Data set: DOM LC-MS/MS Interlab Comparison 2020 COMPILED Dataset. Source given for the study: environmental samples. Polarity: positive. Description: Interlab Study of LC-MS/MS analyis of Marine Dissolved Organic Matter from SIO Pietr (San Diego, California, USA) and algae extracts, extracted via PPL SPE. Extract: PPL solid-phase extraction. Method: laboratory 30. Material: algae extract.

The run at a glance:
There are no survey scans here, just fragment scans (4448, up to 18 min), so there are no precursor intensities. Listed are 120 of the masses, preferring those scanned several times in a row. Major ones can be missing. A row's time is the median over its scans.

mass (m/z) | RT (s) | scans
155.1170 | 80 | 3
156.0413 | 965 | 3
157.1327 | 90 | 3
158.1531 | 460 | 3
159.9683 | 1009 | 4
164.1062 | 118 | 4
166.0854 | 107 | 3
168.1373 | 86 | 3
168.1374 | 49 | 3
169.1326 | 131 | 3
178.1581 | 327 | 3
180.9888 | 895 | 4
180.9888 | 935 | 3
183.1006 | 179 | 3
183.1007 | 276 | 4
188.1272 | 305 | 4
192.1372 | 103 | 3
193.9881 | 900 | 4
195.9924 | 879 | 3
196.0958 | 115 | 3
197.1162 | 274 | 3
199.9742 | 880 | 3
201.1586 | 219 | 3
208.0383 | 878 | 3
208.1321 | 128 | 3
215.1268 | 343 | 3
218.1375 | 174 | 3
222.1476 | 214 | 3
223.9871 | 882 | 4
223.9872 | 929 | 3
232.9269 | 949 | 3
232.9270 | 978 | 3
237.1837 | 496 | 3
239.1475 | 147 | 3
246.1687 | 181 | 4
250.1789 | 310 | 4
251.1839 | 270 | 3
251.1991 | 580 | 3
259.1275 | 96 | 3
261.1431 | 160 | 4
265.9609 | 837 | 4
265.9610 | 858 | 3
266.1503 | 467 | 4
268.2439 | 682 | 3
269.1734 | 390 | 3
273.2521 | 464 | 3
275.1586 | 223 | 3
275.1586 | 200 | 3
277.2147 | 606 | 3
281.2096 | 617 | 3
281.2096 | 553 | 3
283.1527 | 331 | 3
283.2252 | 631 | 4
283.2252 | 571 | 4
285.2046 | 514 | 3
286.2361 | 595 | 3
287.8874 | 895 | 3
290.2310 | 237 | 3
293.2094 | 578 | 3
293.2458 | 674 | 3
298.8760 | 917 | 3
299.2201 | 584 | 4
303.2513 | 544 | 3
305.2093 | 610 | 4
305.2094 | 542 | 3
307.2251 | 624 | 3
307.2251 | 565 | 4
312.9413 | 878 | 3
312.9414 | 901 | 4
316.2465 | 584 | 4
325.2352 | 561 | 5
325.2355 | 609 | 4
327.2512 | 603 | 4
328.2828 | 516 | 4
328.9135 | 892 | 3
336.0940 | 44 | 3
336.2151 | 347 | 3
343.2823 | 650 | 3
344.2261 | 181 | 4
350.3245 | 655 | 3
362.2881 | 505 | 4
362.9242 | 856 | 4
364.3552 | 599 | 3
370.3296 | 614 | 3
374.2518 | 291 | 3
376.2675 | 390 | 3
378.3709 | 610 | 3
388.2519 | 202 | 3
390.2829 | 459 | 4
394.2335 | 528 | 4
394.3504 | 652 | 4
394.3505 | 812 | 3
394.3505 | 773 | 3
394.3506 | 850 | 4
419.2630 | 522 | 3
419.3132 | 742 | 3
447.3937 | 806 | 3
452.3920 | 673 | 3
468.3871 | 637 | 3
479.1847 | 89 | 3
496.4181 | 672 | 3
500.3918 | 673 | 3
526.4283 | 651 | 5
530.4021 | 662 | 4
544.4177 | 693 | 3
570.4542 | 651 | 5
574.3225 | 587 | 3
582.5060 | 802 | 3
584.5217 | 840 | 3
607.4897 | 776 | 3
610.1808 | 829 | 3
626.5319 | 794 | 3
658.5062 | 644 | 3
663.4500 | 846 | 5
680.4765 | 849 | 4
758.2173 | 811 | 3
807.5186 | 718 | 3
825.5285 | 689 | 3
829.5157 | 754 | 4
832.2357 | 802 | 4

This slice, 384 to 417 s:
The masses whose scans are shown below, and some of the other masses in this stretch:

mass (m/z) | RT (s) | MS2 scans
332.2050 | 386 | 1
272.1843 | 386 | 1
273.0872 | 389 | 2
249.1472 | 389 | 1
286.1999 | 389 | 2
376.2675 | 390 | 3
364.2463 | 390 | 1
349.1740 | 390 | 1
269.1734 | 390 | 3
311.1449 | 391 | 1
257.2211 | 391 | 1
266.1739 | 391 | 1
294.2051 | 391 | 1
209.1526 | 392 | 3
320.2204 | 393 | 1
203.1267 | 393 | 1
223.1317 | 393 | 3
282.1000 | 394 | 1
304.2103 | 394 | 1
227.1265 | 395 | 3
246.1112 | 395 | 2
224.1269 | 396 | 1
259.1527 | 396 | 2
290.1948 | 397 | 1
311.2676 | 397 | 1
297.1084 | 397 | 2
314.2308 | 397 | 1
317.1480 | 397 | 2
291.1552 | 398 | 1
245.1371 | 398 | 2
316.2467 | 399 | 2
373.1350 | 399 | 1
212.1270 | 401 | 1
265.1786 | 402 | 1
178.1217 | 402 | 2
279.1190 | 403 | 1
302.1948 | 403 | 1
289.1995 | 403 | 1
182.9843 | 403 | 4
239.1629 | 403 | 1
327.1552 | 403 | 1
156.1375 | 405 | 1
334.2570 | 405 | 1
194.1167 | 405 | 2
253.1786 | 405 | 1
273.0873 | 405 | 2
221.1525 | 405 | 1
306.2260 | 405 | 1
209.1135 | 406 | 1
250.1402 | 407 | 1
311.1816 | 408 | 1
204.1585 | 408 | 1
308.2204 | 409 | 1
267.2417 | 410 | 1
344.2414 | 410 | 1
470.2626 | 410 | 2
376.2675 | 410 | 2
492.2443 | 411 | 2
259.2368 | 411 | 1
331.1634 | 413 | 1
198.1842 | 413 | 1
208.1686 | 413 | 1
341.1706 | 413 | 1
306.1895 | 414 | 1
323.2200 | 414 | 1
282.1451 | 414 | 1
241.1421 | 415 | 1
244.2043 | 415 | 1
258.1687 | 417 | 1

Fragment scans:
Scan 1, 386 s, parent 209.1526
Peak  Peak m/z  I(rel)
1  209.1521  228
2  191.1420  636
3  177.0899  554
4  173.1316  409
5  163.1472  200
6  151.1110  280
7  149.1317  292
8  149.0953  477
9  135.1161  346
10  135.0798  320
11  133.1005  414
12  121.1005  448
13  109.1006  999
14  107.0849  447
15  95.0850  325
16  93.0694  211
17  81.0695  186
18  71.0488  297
Composition C13H21O2+; not identified further. Confidence 1.00.
Fragment ions: 71.0488 = C4H7O+ | 81.0695 = C6H9+ | 93.0694 = C7H9+ | 95.0850 = C7H11+ | 107.0849 = C8H11+ | 109.1006 = C8H13+ | 121.1005 = C9H13+ (loss of C4H8O2) | 133.1005 = C10H13+ (loss of C3H8O2) | 135.0798 = C9H11O+ (loss of C4H10O) | 135.1161 = C10H15+ (loss of C3H6O2) | 149.0953 = C10H13O+ (loss of C3H8O) | 149.1317 = C11H17+ (loss of C2H4O2) | 151.1110 = C10H15O+ (loss of C3H6O) | 163.1472 = C12H19+ (loss of CH2O2) | 173.1316 = C13H17+ (loss of 2 H2O) | 191.1420 = C13H19O+ (loss of H2O) | 209.1521 = C13H21O2+ precursor

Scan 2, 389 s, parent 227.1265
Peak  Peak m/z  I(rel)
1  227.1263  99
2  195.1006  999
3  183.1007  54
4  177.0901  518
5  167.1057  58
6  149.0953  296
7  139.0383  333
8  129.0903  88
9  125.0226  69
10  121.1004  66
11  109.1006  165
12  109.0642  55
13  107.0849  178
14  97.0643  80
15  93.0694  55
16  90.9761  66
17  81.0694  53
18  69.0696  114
Composition C12H19O4+; not identified further. Confidence 1.00.
Fragment ions: 69.0696 = C5H9+ | 81.0694 = C6H9+ | 93.0694 = C7H9+ | 97.0643 = C6H9O+ | 107.0849 = C8H11+ | 109.0642 = C7H9O+ | 109.1006 = C8H13+ | 121.1004 = C9H13+ | 125.0226 = C6H5O3+ | 129.0903 = C7H13O2+ (loss of C5H6O2) | 139.0383 = C7H7O3+ (loss of C5H12O) | 149.0953 = C10H13O+ (loss of C2H6O3) | 167.1057 = C10H15O2+ (loss of C2H4O2) | 177.0901 = C11H13O2+ | 183.1007 = C10H15O3+ (loss of C2H4O) | 195.1006 = C11H15O3+ (loss of CH4O) | 227.1263 = C12H19O4+ precursor

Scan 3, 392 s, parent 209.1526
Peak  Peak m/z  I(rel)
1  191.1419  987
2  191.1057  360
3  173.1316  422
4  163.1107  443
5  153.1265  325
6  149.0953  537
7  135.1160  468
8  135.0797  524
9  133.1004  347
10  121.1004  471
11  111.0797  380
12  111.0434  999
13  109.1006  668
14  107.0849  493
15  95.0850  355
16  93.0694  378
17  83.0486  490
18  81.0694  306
Composition C13H21O2+; not identified further. Confidence 1.00.
Fragment ions: 81.0694 = C6H9+ | 83.0486 = C5H7O+ | 93.0694 = C7H9+ | 95.0850 = C7H11+ | 107.0849 = C8H11+ | 109.1006 = C8H13+ | 111.0434 = C6H7O2+ (loss of C7H14) | 111.0797 = C7H11O+ (loss of C6H10O) | 121.1004 = C9H13+ (loss of C4H8O2) | 133.1004 = C10H13+ (loss of C3H8O2) | 135.0797 = C9H11O+ (loss of C4H10O) | 135.1160 = C10H15+ (loss of C3H6O2) | 149.0953 = C10H13O+ (loss of C3H8O) | 153.1265 = C10H17O+ (loss of C3H4O) | 163.1107 = C11H15O+ (loss of C2H6O) | 173.1316 = C13H17+ (loss of 2 H2O) | 191.1419 = C13H19O+ (loss of H2O)

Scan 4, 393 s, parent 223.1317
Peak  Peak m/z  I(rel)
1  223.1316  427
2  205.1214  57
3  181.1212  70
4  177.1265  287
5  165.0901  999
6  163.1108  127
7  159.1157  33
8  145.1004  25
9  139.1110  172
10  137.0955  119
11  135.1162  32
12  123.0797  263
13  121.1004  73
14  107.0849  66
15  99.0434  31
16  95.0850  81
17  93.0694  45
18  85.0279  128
Composition C13H19O3+; not identified further. Confidence 1.00.
Fragment ions: 85.0279 = C4H5O2+ | 93.0694 = C7H9+ | 95.0850 = C7H11+ | 107.0849 = C8H11+ | 121.1004 = C9H13+ | 123.0797 = C8H11O+ | 137.0955 = C9H13O+ (loss of C4H6O2) | 139.1110 = C9H15O+ (loss of C4H4O2) | 163.1108 = C11H15O+ (loss of C2H4O2) | 165.0901 = C10H13O2+ (loss of C3H6O) | 177.1265 = C12H17O+ (loss of CH2O2) | 181.1212 = C11H17O2+ (loss of C2H2O) | 205.1214 = C13H17O2+ (loss of H2O) | 223.1316 = C13H19O3+ precursor

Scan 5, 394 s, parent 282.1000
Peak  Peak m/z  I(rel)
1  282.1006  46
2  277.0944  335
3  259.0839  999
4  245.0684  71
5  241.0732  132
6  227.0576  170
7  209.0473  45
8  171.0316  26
Reads as metal adduct ion. Confidence 0.72.

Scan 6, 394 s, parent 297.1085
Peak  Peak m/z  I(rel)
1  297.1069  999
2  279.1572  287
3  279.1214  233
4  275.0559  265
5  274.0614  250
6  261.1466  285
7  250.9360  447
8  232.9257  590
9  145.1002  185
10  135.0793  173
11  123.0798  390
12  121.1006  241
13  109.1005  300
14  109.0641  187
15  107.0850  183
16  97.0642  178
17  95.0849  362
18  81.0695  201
Fragments with one fitting formula: 145.1002 C11H13+, 135.0793 C9H11O+, 123.0798 C8H11O+, 121.1006 C9H13+, 109.1005 C8H13+, 109.0641 C7H9O+, 107.0850 C8H11+, 97.0642 C6H9O+, 95.0849 C7H11+, 81.0695 C6H9+.

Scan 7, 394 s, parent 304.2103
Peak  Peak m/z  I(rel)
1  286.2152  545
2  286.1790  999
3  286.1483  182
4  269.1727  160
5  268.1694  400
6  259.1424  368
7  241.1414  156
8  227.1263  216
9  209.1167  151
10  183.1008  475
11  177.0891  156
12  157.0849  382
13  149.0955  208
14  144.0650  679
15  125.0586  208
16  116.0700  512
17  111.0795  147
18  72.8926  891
Composition C15H30NO5+; not identified further. This ion alone may not settle the call.

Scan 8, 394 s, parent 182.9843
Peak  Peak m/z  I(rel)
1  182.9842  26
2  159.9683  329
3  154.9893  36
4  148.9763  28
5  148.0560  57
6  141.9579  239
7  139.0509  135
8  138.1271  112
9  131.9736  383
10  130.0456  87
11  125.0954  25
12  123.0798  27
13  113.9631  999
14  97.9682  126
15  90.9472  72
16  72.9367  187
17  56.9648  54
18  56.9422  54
Reads as inorganic or metal-containing ion. Confidence 0.80.

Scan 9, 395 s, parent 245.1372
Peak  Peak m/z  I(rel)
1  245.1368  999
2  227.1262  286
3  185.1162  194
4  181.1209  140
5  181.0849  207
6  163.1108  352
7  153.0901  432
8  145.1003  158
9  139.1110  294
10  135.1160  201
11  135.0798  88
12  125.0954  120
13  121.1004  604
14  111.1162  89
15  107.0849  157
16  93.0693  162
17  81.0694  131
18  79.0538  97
Composition C12H21O5+; not identified further. Confidence 1.00.
Fragment ions: 79.0538 = C6H7+ | 81.0694 = C6H9+ | 93.0693 = C7H9+ | 107.0849 = C8H11+ | 111.1162 = C8H15+ | 121.1004 = C9H13+ | 125.0954 = C8H13O+ | 135.0798 = C9H11O+ | 135.1160 = C10H15+ | 139.1110 = C9H15O+ | 145.1003 = C11H13+ | 153.0901 = C9H13O2+ (loss of C3H8O3) | 163.1108 = C11H15O+ | 181.0849 = C10H13O3+ | 181.1209 = C11H17O2+ (loss of CH2O2 + H2O) | 185.1162 = C10H17O3+ (loss of C2H4O2) | 227.1262 = C12H19O4+ (loss of H2O) | 245.1368 = C12H21O5+ precursor

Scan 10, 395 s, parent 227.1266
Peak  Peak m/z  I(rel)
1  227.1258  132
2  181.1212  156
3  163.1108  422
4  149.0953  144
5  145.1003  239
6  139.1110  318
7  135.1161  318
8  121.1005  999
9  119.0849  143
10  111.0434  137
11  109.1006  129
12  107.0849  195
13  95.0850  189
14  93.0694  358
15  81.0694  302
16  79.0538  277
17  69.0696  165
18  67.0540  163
Composition C12H19O4+; not identified further. Confidence 1.00.
Fragment ions: 67.0540 = C5H7+ | 69.0696 = C5H9+ | 79.0538 = C6H7+ | 81.0694 = C6H9+ | 93.0694 = C7H9+ | 95.0850 = C7H11+ | 107.0849 = C8H11+ | 109.1006 = C8H13+ | 111.0434 = C6H7O2+ | 119.0849 = C9H11+ | 121.1005 = C9H13+ | 135.1161 = C10H15+ (loss of C2H4O4) | 139.1110 = C9H15O+ (loss of C3H4O3) | 145.1003 = C11H13+ | 149.0953 = C10H13O+ (loss of C2H6O3) | 163.1108 = C11H15O+ (loss of CH2O2 + H2O) | 181.1212 = C11H17O2+ (loss of CH2O2) | 227.1258 = C12H19O4+ precursor

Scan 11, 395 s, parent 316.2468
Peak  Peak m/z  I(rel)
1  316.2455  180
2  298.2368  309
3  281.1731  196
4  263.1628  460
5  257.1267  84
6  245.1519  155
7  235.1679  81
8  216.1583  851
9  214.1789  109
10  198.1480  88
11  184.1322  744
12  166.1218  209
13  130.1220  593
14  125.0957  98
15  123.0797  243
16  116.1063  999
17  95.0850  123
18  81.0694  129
Tentative composition C17H34NO4+. Confidence 0.88.
Fragment ions: 81.0694 = C6H9+ | 95.0850 = C7H11+ | 116.1063 = C6H14NO+ | 123.0797 = C8H11O+ | 125.0957 = C8H13O+ | 130.1220 = C7H16NO+ | 166.1218 = C10H16NO+ | 184.1322 = C10H18NO2+ | 198.1480 = C11H20NO2+ | 214.1789 = C12H24NO2+ | 216.1583 = C11H22NO3+ | 235.1679 = C15H23O2+ | 298.2368 = C17H32NO3+ (loss of H2O) | 316.2455 = C17H34NO4+ precursor

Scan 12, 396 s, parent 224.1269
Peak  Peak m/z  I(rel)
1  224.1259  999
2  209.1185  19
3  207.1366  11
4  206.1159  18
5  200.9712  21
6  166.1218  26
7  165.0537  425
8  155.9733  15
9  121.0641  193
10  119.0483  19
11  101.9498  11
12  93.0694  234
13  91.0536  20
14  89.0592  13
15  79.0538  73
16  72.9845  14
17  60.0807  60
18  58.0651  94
Composition C12H18NO3+; not identified further. Confidence 1.00.
Fragment ions: 58.0651 = C3H8N+ | 60.0807 = C3H10N+ | 79.0538 = C6H7+ | 91.0536 = C7H7+ | 93.0694 = C7H9+ | 119.0483 = C8H7O+ | 121.0641 = C8H9O+ | 165.0537 = C9H9O3+ (loss of C3H9N) | 166.1218 = C10H16NO+ (loss of C2H2O2) | 206.1159 = C12H16NO2+ (loss of H2O) | 224.1259 = C12H18NO3+ precursor

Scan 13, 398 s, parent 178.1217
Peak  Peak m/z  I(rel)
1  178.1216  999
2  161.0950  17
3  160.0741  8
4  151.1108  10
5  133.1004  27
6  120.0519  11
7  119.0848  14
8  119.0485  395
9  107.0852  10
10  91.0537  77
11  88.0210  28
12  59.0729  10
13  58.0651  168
Composition C11H16NO+; not identified further. Confidence 1.00.
Structure candidates for C11H16NO [M]+, most likely first: (3-formylphenyl)methyl-trimethylazanium, C[N+](C)(C)Cc1cccc(C=O)c1 0.18 | (2-formylphenyl)methyl-trimethylazanium, C[N+](C)(C)Cc1ccccc1C=O 0.18 | trimethyl(phenacyl)azanium, C[N+](C)(C)CC(=O)c1ccccc1 0.16 | (4-formylphenyl)methyl-trimethylazanium, C[N+](C)(C)Cc1ccc(C=O)cc1 0.04 | not listed 0.44
Fragment ions: 58.0651 = C3H8N+ | 91.0537 = C7H7+ (loss of C4H9NO) | 119.0485 = C8H7O+ (loss of C3H9N) | 133.1004 = C10H13+ (loss of CH3NO) | 161.0950 = C11H13O+ (loss of NH3) | 178.1216 = C11H16NO+ precursor

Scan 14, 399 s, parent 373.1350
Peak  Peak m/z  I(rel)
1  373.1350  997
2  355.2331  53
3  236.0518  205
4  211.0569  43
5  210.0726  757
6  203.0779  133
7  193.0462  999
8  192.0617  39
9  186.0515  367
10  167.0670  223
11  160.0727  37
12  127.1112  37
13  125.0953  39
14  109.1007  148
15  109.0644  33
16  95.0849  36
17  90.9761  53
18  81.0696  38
Tentative formulas, best first: C17H22N2NaO6+, score 0.12. Fragments with one fitting formula: 109.1007 C8H13+.

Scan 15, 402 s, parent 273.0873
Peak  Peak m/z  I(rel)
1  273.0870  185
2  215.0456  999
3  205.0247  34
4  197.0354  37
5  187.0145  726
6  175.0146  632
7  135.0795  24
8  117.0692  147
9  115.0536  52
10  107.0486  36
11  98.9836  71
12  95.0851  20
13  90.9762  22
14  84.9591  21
Tentative composition C12H18O5P+. Confidence 0.78.
Fragment ions: 98.9836 = H4O4P+ | 115.0536 = C9H7+ | 117.0692 = C9H9+ | 175.0146 = C6H8O4P+ (loss of C6H10O) | 187.0145 = C7H8O4P+ (loss of C5H10O) | 215.0456 = C9H12O4P+ (loss of C3H6O) | 273.0870 = C12H18O5P+ precursor

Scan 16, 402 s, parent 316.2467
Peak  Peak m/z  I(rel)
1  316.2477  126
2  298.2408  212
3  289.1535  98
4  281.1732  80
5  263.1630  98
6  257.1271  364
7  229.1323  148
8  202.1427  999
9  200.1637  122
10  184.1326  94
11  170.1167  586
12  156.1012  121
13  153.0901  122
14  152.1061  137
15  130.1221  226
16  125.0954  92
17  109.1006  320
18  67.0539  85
Tentative composition C17H34NO4+. Confidence 0.82.
Fragment ions: 67.0539 = C5H7+ | 109.1006 = C8H13+ | 125.0954 = C8H13O+ | 130.1221 = C7H16NO+ | 152.1061 = C9H14NO+ | 153.0901 = C9H13O2+ | 156.1012 = C8H14NO2+ | 170.1167 = C9H16NO2+ | 184.1326 = C10H18NO2+ | 200.1637 = C11H22NO2+ | 202.1427 = C10H20NO3+ | 316.2477 = C17H34NO4+ precursor

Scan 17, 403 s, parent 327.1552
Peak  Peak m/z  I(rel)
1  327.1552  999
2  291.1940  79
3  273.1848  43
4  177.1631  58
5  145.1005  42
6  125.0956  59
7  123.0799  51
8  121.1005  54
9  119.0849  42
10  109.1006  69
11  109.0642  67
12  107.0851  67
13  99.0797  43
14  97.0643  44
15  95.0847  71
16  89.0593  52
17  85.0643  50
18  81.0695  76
Fragments with one fitting formula: 145.1005 C11H13+, 125.0956 C8H13O+, 123.0799 C8H11O+, 121.1005 C9H13+, 119.0849 C9H11+, 109.1006 C8H13+, 109.0642 C7H9O+, 107.0851 C8H11+, 99.0797 C6H11O+, 97.0643 C6H9O+, 95.0847 C7H11+, 89.0593 C4H9O2+, 85.0643 C5H9O+, 81.0695 C6H9+.

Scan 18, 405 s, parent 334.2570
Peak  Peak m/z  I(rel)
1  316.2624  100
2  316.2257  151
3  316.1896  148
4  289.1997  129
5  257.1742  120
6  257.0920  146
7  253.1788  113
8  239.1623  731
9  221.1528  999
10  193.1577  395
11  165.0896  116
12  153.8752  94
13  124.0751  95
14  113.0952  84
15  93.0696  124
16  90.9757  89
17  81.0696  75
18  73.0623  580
Tentative composition C17H36NO5+. Confidence 0.51.
Fragment ions: 81.0696 = C6H9+ | 93.0696 = C7H9+ | 113.0952 = C7H13O+ | 124.0751 = C7H10NO+ | 165.0896 = C10H13O2+ | 221.1528 = C14H21O2+ | 239.1623 = C14H23O3+ | 253.1788 = C15H25O3+ | 257.1742 = C14H25O4+ | 289.1997 = C15H29O5+ (loss of C2H7N)

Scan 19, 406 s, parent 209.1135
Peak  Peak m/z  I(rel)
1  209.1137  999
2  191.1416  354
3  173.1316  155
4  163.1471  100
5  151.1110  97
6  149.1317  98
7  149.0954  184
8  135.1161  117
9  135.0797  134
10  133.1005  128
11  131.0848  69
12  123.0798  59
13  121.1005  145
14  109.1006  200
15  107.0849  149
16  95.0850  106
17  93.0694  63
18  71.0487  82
Likely formula C10H18O3 ([M+Na]+, ion C10H18NaO3+). Confidence 0.74.
Fragment ions: 71.0487 = C4H7O+ | 93.0694 = C7H9+ | 95.0850 = C7H11+ | 107.0849 = C8H11+ | 109.1006 = C8H13+ | 121.1005 = C9H13+ | 123.0798 = C8H11O+ | 131.0848 = C10H11+ | 133.1005 = C10H13+ | 135.0797 = C9H11O+ | 135.1161 = C10H15+ | 149.0954 = C10H13O+ | 151.1110 = C10H15O+ | 209.1137 = C10H18NaO3+ precursor

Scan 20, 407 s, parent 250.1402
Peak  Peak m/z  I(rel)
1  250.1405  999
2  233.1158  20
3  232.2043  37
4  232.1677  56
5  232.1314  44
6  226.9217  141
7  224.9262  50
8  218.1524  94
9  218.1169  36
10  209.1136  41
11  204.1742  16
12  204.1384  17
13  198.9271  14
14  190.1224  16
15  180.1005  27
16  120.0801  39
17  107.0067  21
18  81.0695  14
Tentative composition C12H21NNaO3+. This ion alone may not settle the call.

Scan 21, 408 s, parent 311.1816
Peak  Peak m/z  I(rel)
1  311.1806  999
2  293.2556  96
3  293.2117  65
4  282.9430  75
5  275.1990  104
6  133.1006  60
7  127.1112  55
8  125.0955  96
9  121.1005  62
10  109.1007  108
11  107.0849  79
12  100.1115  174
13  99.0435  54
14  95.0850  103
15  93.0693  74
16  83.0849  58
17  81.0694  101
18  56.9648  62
Likely formula C15H28O5 ([M+Na]+, ion C15H28NaO5+). This ion alone may not settle the call. Confidence 0.88.
Fragment ions: 81.0694 = C6H9+ | 83.0849 = C6H11+ | 93.0693 = C7H9+ | 95.0850 = C7H11+ | 99.0435 = C5H7O2+ | 107.0849 = C8H11+ | 109.1007 = C8H13+ | 121.1005 = C9H13+ | 125.0955 = C8H13O+ | 127.1112 = C8H15O+ | 133.1006 = C10H13+ | 311.1806 = C15H28NaO5+ precursor

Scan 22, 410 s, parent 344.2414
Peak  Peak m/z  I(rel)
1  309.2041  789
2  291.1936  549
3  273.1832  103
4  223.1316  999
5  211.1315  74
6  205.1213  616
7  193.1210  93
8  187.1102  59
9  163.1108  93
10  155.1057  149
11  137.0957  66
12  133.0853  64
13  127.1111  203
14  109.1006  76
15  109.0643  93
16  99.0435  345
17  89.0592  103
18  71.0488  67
Likely formula C18H30O5 ([M+NH4]+, ion C18H34NO5+). Confidence 0.90.
Fragment ions: 71.0488 = C4H7O+ | 99.0435 = C5H7O2+ | 109.0643 = C7H9O+ | 109.1006 = C8H13+ | 127.1111 = C8H15O+ | 137.0957 = C9H13O+ | 155.1057 = C9H15O2+ | 163.1108 = C11H15O+ | 187.1102 = C13H15O+ | 211.1315 = C12H19O3+ | 273.1832 = C18H25O2+ | 291.1936 = C18H27O3+ (loss of 2 H2O + NH3) | 309.2041 = C18H29O4+ (loss of H2O + NH3)

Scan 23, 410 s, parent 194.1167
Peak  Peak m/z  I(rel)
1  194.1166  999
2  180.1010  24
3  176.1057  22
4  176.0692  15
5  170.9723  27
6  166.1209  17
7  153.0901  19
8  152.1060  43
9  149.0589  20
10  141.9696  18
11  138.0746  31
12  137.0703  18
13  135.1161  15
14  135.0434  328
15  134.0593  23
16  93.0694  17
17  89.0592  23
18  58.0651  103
Likely formula C11H15NO2 ([M+H]+, ion C11H16NO2+). Confidence 0.72.
Fragment ions: 58.0651 = C3H8N+ | 93.0694 = C7H9+ | 134.0593 = C8H8NO+ (loss of C3H8O) | 135.0434 = C8H7O2+ (loss of C3H9N) | 135.1161 = C10H15+ (loss of CHNO2) | 149.0589 = C9H9O2+ (loss of C2H7N) | 152.1060 = C9H14NO+ (loss of C2H2O) | 153.0901 = C9H13O2+ (loss of C2H3N) | 166.1209 = C10H16NO+ (loss of CO) | 176.1057 = C11H14NO+ (loss of H2O) | 180.1010 = C10H14NO2+ (loss of CH2) | 194.1166 = C11H16NO2+ precursor

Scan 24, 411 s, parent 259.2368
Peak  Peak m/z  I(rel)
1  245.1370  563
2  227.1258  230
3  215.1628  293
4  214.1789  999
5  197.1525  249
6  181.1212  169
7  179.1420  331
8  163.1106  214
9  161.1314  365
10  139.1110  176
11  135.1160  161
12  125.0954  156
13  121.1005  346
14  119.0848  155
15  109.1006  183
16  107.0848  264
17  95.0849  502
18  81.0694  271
Tentative composition C14H31N2O2+. The call may need more than this one scan. Confidence 0.55.
Fragment ions: 81.0694 = C6H9+ | 95.0849 = C7H11+ | 107.0848 = C8H11+ | 109.1006 = C8H13+ | 119.0848 = C9H11+ | 121.1005 = C9H13+ | 125.0954 = C8H13O+ | 135.1160 = C10H15+ | 139.1110 = C9H15O+ | 214.1789 = C12H24NO2+ (loss of C2H7N)

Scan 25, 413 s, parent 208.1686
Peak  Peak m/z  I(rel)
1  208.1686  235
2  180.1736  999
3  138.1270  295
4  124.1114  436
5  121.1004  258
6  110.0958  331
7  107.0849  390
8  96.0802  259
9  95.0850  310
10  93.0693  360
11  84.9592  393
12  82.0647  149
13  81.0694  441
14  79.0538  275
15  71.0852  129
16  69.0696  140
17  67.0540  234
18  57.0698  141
Tentative composition C13H22NO+. Confidence 0.58.
Fragment ions: 57.0698 = C4H9+ | 67.0540 = C5H7+ | 69.0696 = C5H9+ | 71.0852 = C5H11+ | 79.0538 = C6H7+ | 81.0694 = C6H9+ | 82.0647 = C5H8N+ | 93.0693 = C7H9+ | 95.0850 = C7H11+ | 96.0802 = C6H10N+ | 107.0849 = C8H11+ | 110.0958 = C7H12N+ (loss of C6H10O) | 121.1004 = C9H13+ (loss of C4H9NO) | 124.1114 = C8H14N+ (loss of C5H8O) | 138.1270 = C9H16N+ (loss of C4H6O) | 180.1736 = C12H22N+ (loss of CO) | 208.1686 = C13H22NO+ precursor

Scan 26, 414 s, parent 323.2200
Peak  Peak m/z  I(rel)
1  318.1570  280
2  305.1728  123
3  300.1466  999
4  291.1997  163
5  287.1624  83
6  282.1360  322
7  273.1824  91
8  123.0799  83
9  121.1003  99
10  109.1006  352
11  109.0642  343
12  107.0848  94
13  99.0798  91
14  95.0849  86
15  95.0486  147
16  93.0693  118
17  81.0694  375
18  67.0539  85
Tentative composition C19H31O4+.

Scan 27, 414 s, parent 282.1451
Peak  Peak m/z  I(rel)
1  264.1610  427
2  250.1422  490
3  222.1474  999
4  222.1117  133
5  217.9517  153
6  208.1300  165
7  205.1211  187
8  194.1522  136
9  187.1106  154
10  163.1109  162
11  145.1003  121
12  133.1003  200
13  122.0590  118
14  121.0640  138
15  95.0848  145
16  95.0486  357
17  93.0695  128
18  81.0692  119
Fragments with one fitting formula: 163.1109 C11H15O+, 145.1003 C11H13+, 133.1003 C10H13+, 122.0590 C7H8NO+, 121.0640 C8H9O+, 95.0848 C7H11+, 95.0486 C6H7O+, 93.0695 C7H9+, 81.0692 C6H9+.

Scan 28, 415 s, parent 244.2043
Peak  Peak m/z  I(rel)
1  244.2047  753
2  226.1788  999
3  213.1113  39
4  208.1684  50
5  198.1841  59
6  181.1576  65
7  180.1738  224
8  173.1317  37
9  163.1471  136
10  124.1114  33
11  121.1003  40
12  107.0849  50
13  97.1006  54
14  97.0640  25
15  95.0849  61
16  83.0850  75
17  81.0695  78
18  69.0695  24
Fragments with one fitting formula: 163.1471 C12H19+, 107.0849 C8H11+, 97.1006 C7H13+, 95.0849 C7H11+, 83.0850 C6H11+, 81.0695 C6H9+.

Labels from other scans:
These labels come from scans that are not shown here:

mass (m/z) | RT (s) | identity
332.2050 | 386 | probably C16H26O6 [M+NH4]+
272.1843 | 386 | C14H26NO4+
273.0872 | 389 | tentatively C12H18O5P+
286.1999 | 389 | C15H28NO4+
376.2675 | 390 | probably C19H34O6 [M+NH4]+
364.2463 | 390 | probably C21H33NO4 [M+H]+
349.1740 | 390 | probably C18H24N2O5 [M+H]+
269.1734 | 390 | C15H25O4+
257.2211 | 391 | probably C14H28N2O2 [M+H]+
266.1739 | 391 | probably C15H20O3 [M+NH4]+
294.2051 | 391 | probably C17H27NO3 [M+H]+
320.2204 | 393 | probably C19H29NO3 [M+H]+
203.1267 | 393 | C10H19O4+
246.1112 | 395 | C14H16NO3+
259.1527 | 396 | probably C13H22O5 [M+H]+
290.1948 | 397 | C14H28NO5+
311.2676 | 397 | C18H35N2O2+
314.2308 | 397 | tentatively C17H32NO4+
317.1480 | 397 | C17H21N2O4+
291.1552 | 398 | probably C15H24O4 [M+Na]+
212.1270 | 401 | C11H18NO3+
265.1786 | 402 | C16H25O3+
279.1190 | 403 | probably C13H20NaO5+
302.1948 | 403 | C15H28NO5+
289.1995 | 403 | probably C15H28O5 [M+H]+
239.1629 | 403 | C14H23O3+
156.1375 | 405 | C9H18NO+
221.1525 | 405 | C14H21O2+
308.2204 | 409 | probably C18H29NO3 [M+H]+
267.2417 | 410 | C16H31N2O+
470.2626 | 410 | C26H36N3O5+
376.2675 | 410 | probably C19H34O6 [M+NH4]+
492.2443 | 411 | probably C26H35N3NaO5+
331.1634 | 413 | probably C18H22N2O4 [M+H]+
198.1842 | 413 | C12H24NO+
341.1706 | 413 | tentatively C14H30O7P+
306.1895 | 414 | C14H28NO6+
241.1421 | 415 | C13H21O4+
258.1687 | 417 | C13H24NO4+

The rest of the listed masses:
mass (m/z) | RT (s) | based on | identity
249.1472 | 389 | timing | probably [M+H]+ of the molecule that gives 266.1739 (C15H20O3)
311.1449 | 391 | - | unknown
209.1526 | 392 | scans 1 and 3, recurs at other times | C13H21O2+ (perhaps background, or a peak's tail)
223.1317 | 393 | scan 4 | C13H19O3+
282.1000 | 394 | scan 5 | probably a metal adduct ion
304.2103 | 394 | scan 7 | probably C15H30NO5+
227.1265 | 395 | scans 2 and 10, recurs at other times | C12H19O4+ (perhaps background, or a peak's tail)
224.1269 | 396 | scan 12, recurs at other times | C12H18NO3+ (perhaps background, or a peak's tail)
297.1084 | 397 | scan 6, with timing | probably [M+K]+ of the molecule that gives 259.1527 (C13H22O5)
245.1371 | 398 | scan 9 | C12H21O5+
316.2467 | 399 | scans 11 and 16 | tentatively C17H34NO4+
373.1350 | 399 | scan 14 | unknown
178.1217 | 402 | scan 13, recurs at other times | C11H16NO+ (perhaps background, or a peak's tail)
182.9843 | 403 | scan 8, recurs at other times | probably an inorganic or metal-containing ion (perhaps background, or a peak's tail)
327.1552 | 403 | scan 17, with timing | probably [M+K]+ of the molecule that gives 311.1816 (C15H28O5)
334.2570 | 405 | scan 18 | tentatively C17H36NO5+
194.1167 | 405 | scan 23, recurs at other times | probably C11H15NO2 [M+H]+ (perhaps background, or a peak's tail)
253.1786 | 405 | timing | probably [M+H-2H2O]+ of the molecule that gives 289.1995 (C15H28O5)
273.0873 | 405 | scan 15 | tentatively C12H18O5P+
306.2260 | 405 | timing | probably [M+NH4]+ of the molecule that gives 311.1816 (C15H28O5)
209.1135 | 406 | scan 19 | probably C10H18O3 [M+Na]+
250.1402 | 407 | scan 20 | tentatively C12H21NNaO3+
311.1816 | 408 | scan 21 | probably C15H28O5 [M+Na]+
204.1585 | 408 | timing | probably [M+NH4]+ of the molecule that gives 209.1135 (C10H18O3)
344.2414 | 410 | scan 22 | probably C18H30O5 [M+NH4]+
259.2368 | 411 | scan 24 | tentatively C14H31N2O2+
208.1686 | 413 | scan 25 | tentatively C13H22NO+
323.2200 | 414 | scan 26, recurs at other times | tentatively C19H31O4+ (perhaps background, or a peak's tail)
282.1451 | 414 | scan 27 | unknown
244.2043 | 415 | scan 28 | unknown

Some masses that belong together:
- At 391 s, 2 masses probably come from one molecule, C15H20O3: 266.1739 [M+NH4]+ and 249.1472 [M+H]+.
- At 396 s, 2 masses probably come from one molecule, C13H22O5: 259.1527 [M+H]+ and 297.1084 [M+K]+.
- At 403 s, 2 masses probably come from one molecule, C15H28O5: 289.1995 [M+H]+ and 253.1786 [M+H-2H2O]+.
- At 406 s, 2 masses probably come from one molecule, C10H18O3: 209.1135 [M+Na]+ and 204.1585 [M+NH4]+.
- At 408 s, 3 masses probably come from one molecule, C15H28O5: 311.1816 [M+Na]+, 306.2260 [M+NH4]+ and 327.1552 [M+K]+.